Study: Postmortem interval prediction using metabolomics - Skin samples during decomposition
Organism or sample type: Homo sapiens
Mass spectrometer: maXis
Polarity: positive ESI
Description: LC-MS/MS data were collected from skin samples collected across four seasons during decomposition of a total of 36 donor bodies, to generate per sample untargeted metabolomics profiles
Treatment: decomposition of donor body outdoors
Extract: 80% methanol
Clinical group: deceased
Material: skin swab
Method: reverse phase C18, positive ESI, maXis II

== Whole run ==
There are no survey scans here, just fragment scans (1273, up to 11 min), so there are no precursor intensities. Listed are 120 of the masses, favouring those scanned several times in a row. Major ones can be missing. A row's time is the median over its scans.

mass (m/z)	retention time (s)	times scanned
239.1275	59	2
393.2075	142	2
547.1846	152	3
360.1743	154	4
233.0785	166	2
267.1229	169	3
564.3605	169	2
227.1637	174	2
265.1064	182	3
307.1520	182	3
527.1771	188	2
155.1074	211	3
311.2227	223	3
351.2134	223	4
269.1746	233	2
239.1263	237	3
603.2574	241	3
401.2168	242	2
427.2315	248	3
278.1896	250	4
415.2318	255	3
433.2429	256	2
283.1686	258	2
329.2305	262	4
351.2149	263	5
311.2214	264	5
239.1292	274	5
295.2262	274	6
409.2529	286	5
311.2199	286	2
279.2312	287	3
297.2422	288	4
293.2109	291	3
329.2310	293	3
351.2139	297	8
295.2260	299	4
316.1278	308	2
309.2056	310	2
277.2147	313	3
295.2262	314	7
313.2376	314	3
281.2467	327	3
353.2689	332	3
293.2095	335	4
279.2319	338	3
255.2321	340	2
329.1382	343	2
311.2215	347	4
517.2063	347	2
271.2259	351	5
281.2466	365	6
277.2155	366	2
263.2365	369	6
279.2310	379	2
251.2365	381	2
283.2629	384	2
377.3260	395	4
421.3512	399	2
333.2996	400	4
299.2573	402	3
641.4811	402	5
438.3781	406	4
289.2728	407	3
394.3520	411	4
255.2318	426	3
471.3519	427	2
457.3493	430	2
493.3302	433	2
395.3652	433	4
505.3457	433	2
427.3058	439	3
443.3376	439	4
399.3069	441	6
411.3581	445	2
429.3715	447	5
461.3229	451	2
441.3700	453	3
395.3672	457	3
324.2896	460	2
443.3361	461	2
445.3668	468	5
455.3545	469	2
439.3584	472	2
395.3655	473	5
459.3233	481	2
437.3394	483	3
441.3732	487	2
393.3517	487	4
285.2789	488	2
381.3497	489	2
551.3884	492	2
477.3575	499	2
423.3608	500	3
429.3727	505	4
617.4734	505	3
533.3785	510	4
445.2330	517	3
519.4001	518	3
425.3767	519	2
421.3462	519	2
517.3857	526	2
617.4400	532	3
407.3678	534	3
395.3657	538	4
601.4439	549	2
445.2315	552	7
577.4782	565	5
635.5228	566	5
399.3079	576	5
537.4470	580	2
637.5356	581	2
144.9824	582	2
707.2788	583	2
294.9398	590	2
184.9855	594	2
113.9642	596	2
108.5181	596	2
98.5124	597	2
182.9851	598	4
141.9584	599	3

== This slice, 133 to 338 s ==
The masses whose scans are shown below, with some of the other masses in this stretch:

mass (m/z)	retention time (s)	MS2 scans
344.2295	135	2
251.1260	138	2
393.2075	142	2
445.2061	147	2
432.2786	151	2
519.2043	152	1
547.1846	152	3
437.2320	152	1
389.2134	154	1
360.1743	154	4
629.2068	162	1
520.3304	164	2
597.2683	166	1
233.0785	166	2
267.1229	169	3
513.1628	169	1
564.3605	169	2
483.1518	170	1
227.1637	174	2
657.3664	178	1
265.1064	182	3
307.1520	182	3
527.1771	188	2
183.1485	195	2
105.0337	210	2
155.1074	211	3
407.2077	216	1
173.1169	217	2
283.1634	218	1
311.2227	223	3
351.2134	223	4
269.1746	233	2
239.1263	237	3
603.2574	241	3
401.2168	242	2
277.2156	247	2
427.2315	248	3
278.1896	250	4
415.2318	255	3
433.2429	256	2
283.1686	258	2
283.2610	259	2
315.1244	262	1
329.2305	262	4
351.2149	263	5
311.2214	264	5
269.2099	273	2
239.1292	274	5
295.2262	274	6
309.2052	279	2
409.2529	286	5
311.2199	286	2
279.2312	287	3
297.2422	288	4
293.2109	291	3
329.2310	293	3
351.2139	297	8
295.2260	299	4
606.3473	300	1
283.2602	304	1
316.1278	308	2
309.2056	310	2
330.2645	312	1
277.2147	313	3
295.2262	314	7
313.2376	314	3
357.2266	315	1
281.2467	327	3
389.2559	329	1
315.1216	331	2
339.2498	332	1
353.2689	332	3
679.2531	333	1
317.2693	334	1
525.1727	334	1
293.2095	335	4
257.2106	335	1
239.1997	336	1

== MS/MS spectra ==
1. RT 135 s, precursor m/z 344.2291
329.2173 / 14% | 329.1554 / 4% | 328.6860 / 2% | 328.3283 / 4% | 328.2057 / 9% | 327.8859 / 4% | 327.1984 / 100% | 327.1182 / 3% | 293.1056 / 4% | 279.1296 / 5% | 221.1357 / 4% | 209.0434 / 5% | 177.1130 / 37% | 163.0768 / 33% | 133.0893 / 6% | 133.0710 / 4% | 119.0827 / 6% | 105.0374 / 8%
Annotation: [M+NH4]+ of C14H30O8, probably heptaethylene glycol, OCCOCCOCCOCCOCCOCCOCCO. This scan alone may not settle the call. (p = 0.89).
Assigned peaks: 327.1984 = C14H31O8+; 177.1130 = C8H17O4+; 163.0768 = C10H11O2+
Structure candidates for C14H30O8 [M+NH4]+, most likely first: 89% heptaethylene glycol, OCCOCCOCCOCCOCCOCCOCCO; 11% none of these

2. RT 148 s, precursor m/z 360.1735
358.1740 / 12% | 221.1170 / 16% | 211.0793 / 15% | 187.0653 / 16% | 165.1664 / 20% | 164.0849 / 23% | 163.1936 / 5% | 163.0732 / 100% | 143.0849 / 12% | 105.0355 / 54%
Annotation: Formula candidates: C19H26N3O2S+ 0.24.

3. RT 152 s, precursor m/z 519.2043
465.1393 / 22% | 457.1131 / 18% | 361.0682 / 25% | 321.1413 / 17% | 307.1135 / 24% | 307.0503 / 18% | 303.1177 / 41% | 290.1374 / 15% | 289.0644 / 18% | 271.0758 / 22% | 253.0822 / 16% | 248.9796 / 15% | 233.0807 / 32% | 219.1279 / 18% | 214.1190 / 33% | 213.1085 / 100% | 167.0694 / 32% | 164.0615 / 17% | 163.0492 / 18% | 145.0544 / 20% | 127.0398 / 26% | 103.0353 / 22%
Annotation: Composition C23H35O13+; not identified further. This scan alone may not settle the call. Much of the strong signal is not assigned to this ion.

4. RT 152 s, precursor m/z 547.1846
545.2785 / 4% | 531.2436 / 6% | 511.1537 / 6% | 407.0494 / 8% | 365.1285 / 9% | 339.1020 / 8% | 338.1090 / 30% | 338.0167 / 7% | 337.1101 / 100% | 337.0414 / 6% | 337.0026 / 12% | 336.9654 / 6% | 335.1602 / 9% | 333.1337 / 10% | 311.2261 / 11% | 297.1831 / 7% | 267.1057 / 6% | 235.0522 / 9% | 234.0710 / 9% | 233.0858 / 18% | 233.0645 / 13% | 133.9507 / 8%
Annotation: Formula candidates: C25H31N4O8S+ 0.12.

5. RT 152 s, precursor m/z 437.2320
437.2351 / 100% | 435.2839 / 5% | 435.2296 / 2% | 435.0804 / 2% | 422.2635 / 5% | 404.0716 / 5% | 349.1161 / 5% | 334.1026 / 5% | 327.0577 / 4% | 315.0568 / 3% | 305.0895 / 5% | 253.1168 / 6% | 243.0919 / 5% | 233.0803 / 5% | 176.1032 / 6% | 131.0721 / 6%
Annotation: Composition C18H38NaO10+; not identified further. Another ion of the same compound would help confirm this.

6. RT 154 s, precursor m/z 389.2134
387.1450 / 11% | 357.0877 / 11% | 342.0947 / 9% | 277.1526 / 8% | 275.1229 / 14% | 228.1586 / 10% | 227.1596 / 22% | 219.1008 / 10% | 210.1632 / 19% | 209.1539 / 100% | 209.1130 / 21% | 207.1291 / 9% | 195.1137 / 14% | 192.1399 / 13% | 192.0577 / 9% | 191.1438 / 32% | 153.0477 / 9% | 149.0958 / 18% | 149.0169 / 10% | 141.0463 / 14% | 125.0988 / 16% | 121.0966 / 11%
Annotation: C19H33O8+; most likely C19H32O8 as [M+H]+. No structure assigned. (p = 0.82). Likely class: Fatty Acyls.
Assigned peaks: 209.1539 = C13H21O2+; 191.1438 = C13H19O+; 149.0958 = C10H13O+
Structure candidates for C19H32O8 [M+H]+, most likely first: 20% icariside B5, CC1=CC(=O)CC(C)(C)C1(O)CCC(C)OC1OC(CO)C(O)C(O)C1O; 80% none of these

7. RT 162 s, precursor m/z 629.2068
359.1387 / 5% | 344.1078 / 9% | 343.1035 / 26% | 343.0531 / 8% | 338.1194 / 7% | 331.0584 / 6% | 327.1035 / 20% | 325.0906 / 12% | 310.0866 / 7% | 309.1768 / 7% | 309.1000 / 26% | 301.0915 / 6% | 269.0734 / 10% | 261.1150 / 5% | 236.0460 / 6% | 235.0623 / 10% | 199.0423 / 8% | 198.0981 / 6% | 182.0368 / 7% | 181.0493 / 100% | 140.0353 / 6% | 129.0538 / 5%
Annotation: Ion formula probably C28H37O16+. (p = 0.57).
Assigned peaks: 343.1035 = C15H19O9+; 331.0584 = C20H11O5+; 327.1035 = C22H15O3+; 325.0906 = C15H17O8+; 309.1000 = C15H17O7+; 301.0915 = C13H17O8+; 261.1150 = C15H17O4+; 235.0623 = C12H11O5+; 181.0493 = C9H9O4+; 129.0538 = C6H9O3+

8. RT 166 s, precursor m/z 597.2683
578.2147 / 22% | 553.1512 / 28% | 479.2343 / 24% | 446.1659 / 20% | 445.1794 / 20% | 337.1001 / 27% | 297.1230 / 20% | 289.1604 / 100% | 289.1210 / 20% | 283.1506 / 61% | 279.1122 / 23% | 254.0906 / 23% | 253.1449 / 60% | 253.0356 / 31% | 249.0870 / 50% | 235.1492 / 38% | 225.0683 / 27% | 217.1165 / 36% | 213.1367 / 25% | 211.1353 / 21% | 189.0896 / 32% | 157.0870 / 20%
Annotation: C26H45O15+; most likely C26H44O15 as [M+H]+. No structure assigned. This scan alone may not settle the call. (p = 0.78).
Assigned peaks: 479.2343 = C18H39O14+; 337.1001 = C9H21O13+; 289.1604 = C21H21O+; 289.1210 = C20H17O2+; 283.1506 = C22H19+; 253.1449 = C14H21O4+; 253.0356 = C11H9O7+; 235.1492 = C18H19+; 211.1353 = C12H19O3+; 189.0896 = C12H13O2+; 157.0870 = C8H13O3+

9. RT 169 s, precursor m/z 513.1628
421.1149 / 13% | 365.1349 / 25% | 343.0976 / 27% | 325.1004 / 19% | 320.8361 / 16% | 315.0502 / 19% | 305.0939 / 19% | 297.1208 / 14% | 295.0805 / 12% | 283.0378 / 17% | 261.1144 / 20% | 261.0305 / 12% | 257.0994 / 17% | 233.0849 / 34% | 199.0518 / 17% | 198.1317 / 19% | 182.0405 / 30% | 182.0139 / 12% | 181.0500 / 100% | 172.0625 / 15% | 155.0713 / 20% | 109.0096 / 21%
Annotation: Ion formula probably C23H29O13+. This scan alone may not settle the call.

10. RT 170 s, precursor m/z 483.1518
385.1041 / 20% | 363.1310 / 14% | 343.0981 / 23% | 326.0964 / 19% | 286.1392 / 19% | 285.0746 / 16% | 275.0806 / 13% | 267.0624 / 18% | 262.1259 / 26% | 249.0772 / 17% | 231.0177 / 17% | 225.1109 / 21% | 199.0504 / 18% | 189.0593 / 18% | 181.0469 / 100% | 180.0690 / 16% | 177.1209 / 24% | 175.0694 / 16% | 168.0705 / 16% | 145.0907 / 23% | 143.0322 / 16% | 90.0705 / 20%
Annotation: Ion formula probably C22H27O12+. This scan alone may not settle the call. Much of the strong signal is not assigned to this ion.

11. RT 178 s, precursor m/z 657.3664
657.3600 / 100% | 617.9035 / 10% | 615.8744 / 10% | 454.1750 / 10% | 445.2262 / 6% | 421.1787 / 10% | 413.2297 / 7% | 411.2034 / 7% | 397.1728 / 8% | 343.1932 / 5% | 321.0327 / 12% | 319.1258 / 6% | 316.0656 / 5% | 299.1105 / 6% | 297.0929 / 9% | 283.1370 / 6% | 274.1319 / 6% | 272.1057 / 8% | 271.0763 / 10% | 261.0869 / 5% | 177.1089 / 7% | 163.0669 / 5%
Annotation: Composition C28H58NaO15+; not identified further. Another ion of the same compound would help confirm this.

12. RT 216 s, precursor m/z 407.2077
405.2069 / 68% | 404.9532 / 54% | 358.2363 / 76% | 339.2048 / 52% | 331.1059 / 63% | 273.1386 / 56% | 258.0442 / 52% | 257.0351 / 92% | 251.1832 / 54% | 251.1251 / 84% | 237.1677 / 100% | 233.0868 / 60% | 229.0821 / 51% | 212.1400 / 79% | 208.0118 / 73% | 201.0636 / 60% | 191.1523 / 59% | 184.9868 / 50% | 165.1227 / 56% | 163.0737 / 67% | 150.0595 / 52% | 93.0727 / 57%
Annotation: No annotation.

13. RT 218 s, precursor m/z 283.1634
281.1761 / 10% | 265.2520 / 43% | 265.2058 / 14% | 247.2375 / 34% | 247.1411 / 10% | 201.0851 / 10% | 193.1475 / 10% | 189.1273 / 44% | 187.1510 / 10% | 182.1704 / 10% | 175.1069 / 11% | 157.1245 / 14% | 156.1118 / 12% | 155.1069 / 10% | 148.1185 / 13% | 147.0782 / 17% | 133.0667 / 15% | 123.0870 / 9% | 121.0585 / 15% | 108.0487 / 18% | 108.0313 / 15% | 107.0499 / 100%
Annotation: Ion formula probably C17H24NaO2+. Another ion of the same compound would help confirm this.

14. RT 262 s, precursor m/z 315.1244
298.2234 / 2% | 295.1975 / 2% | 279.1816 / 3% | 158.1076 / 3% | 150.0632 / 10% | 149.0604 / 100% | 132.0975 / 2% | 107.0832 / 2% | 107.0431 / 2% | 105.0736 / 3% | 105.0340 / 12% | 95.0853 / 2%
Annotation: [M+H]+ of C18H18O5, probably Diethylene glycol dibenzoate, O=C(OCCOCCOC(=O)c1ccccc1)c1ccccc1. This scan alone may not settle the call. (p = 0.86).
Assigned peaks: 149.0604 = C9H9O2+; 105.0340 = C7H5O+ benzoyl
Structure candidates for C18H18O5 [M+H]+, most likely first: 86% Diethylene glycol dibenzoate, O=C(OCCOCCOC(=O)c1ccccc1)c1ccccc1; 14% none of these

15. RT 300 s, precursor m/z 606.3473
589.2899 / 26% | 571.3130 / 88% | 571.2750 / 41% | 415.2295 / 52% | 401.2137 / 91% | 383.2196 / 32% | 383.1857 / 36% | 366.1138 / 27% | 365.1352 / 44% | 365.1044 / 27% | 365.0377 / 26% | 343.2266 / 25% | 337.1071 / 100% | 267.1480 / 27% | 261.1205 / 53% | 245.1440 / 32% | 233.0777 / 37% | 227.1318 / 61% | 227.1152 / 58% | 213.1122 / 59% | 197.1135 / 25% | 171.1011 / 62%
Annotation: Ion formula probably C29H52NO12+. Another ion of the same compound would help confirm this. (p = 0.61).
Assigned peaks: 571.3130 = C29H47O11+; 415.2295 = C21H35O8+; 401.2137 = C20H33O8+; 365.1044 = C14H21O11+; 213.1122 = C11H17O4+; 171.1011 = C9H15O3+

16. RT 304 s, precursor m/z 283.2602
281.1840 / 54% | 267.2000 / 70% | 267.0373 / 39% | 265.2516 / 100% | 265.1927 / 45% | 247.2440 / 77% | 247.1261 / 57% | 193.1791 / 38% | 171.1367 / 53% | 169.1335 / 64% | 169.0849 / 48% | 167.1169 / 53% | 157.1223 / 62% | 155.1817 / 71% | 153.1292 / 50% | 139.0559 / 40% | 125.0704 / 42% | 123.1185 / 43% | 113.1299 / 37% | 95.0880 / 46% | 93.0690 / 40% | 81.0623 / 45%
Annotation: Ion formula probably C18H35O2+. This scan alone may not settle the call. Much of the strong signal is not assigned to this ion.

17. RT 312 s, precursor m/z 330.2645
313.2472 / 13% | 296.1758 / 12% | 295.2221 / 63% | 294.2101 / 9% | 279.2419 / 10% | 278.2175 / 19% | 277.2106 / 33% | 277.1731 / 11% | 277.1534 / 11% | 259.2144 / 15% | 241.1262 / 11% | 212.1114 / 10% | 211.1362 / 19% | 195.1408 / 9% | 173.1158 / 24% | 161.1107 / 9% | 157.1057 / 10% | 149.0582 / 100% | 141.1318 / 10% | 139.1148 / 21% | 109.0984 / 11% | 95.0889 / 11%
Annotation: Composition C18H36NO4+; not identified further. This scan alone may not settle the call. Much of the strong signal is not assigned to this ion.

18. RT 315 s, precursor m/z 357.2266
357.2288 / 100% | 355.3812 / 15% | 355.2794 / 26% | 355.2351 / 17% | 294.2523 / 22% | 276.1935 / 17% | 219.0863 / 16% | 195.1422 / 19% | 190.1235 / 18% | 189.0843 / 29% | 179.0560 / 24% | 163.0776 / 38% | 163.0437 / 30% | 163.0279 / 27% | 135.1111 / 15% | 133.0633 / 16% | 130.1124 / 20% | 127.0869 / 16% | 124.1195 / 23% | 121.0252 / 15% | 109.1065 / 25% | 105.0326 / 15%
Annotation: Ion formula probably C19H33O6+. The call may need more than this one scan. Much of the strong signal is not assigned to this ion.

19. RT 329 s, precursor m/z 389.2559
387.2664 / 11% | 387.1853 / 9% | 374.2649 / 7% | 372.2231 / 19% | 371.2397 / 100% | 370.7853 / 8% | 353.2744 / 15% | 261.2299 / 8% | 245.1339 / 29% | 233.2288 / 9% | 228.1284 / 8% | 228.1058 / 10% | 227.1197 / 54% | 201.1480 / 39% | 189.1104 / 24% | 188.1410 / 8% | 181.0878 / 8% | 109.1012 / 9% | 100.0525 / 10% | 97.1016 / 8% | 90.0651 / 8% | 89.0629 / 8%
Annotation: Ion formula probably C20H37O7+.
Assigned peaks: 371.2397 = C20H35O6+; 233.2288 = C17H29+; 201.1480 = C11H21O3+; 189.1104 = C9H17O4+; 181.0878 = C10H13O3+; 109.1012 = C8H13+; 97.1016 = C7H13+

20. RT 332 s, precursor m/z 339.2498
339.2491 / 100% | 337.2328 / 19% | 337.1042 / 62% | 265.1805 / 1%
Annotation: Composition C18H36NaO4+; not identified further. Another ion of the same compound would help confirm this.

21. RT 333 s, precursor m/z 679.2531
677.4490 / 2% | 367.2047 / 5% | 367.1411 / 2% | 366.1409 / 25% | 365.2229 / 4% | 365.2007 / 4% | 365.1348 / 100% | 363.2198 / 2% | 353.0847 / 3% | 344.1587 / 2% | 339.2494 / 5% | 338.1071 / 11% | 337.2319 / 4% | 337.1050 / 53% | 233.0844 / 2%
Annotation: Ion formula probably C38H40NaO10+. Another ion of the same compound would help confirm this. (p = 0.62)

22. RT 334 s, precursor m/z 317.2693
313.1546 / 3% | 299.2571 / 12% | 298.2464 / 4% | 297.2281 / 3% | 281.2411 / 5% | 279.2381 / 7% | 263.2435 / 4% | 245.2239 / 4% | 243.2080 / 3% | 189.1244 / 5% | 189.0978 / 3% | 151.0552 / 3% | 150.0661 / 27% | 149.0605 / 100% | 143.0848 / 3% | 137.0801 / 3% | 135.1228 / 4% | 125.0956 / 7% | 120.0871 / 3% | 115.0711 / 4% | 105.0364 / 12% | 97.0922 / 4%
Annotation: Ion formula probably C18H37O4+.

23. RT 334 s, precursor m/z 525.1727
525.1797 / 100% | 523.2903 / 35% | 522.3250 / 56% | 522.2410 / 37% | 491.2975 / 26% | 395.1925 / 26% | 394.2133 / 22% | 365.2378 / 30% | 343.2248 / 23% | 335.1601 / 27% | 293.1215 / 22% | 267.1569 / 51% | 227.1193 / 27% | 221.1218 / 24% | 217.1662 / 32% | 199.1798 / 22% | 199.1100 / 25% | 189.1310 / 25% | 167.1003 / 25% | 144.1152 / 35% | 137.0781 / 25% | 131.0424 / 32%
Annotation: Composition C26H30NaO10+; not identified further. Another ion of the same compound would help confirm this. Much of the strong signal is not assigned to this ion.

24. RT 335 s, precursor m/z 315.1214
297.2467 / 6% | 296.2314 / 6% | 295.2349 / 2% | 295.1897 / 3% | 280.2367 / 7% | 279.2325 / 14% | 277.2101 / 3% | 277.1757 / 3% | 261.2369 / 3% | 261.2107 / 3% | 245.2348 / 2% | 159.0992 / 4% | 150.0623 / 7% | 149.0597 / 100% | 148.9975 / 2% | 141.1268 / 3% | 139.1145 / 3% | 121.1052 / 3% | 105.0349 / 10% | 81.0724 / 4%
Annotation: [M+H]+ of C18H18O5; a weak lead is Diethylene glycol dibenzoate, O=C(OCCOCCOC(=O)c1ccccc1)c1ccccc1 or something close to it. (p = 0.57).
Assigned peaks: 149.0597 = C9H9O2+; 105.0349 = C7H5O+
Structure candidates for C18H18O5 [M+H]+, most likely first: 43% Diethylene glycol dibenzoate, O=C(OCCOCCOC(=O)c1ccccc1)c1ccccc1; 57% none of these

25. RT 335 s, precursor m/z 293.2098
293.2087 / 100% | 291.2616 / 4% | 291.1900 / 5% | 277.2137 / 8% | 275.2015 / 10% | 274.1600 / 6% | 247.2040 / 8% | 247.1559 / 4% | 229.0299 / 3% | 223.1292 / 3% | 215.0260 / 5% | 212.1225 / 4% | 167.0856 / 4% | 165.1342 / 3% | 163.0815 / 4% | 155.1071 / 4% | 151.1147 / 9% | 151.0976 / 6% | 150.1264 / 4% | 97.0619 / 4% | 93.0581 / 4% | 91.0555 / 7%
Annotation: Ion formula probably C18H29O3+.

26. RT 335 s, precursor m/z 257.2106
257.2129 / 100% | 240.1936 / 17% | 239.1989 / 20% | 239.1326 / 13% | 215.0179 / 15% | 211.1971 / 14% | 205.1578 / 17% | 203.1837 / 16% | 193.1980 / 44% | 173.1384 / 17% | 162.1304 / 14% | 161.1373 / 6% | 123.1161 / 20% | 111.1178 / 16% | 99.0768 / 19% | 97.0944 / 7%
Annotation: Ion formula probably C15H29O3+. This scan alone may not settle the call.

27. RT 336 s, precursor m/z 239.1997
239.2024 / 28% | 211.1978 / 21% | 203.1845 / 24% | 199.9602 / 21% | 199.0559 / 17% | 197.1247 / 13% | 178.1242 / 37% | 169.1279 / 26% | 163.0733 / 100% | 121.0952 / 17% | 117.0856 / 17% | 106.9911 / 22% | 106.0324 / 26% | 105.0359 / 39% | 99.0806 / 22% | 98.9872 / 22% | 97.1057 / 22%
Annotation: Ion formula probably C15H27O2+. Another ion of the same compound would help confirm this. Much of the strong signal is not assigned to this ion.

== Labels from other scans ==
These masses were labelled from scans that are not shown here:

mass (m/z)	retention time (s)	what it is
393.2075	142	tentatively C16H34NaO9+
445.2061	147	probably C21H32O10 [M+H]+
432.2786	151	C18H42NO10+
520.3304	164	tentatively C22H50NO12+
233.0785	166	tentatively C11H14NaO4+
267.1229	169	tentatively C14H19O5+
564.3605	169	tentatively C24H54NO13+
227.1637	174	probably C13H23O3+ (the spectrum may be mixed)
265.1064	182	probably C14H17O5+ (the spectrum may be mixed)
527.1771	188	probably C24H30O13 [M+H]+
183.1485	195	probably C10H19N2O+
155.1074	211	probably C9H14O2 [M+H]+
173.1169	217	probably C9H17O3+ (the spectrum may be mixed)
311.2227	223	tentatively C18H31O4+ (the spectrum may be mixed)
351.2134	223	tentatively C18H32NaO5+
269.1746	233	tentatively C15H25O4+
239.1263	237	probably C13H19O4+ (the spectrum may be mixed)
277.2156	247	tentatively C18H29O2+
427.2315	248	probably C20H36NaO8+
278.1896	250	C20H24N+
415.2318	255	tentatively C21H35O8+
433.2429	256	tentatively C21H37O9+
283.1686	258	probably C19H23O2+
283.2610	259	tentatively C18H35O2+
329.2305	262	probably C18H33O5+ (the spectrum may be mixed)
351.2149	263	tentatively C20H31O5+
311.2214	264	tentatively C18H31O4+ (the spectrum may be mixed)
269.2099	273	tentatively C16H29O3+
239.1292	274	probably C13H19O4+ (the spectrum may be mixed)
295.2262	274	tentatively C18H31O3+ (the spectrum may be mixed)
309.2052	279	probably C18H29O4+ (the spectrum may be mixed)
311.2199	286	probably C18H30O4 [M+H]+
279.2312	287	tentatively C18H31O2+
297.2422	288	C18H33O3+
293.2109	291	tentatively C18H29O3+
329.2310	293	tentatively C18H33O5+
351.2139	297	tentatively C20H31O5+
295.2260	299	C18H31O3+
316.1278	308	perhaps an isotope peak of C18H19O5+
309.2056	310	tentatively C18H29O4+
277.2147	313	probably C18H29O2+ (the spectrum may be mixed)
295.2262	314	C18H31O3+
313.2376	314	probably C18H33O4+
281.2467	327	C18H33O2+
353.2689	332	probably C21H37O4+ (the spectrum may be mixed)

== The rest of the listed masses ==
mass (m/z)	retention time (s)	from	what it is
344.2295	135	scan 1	likely heptaethylene glycol, C14H30O8 [M+NH4]+, usually a lab contaminant
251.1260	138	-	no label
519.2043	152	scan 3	probably C23H35O13+ (the spectrum may be mixed)
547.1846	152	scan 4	no label
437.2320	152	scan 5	probably C18H38NaO10+
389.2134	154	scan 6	probably C19H32O8 [M+H]+
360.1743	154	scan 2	no label
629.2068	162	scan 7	tentatively C28H37O16+
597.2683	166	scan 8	probably C26H44O15 [M+H]+
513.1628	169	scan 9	tentatively C23H29O13+
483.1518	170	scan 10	tentatively C22H27O12+ (the spectrum may be mixed)
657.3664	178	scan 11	probably C28H58NaO15+, in a PEG-type series, so probably a contaminant
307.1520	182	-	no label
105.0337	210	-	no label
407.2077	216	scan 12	no label
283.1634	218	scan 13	tentatively C17H24NaO2+
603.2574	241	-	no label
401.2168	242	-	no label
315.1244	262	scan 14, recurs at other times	likely Diethylene glycol dibenzoate, C18H18O5 [M+H]+, usually a lab contaminant (perhaps background, or a peak's tail)
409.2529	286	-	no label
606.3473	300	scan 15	tentatively C29H52NO12+
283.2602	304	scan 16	tentatively C18H35O2+ (the spectrum may be mixed)
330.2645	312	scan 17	probably C18H36NO4+ (the spectrum may be mixed)
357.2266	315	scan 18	tentatively C19H33O6+ (the spectrum may be mixed)
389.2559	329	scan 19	tentatively C20H37O7+
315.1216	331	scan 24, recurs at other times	tentatively Diethylene glycol dibenzoate or an isomer, C18H18O5 [M+H]+, usually a lab contaminant (perhaps background, or a peak's tail)
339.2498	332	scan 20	probably C18H36NaO4+
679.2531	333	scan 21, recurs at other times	tentatively C38H40NaO10+ (perhaps background, or a peak's tail)
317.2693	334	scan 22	tentatively C18H37O4+
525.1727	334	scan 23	probably C26H30NaO10+ (the spectrum may be mixed)
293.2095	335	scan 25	tentatively C18H29O3+
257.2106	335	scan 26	tentatively C15H29O3+
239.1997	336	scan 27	tentatively C15H27O2+ (the spectrum may be mixed)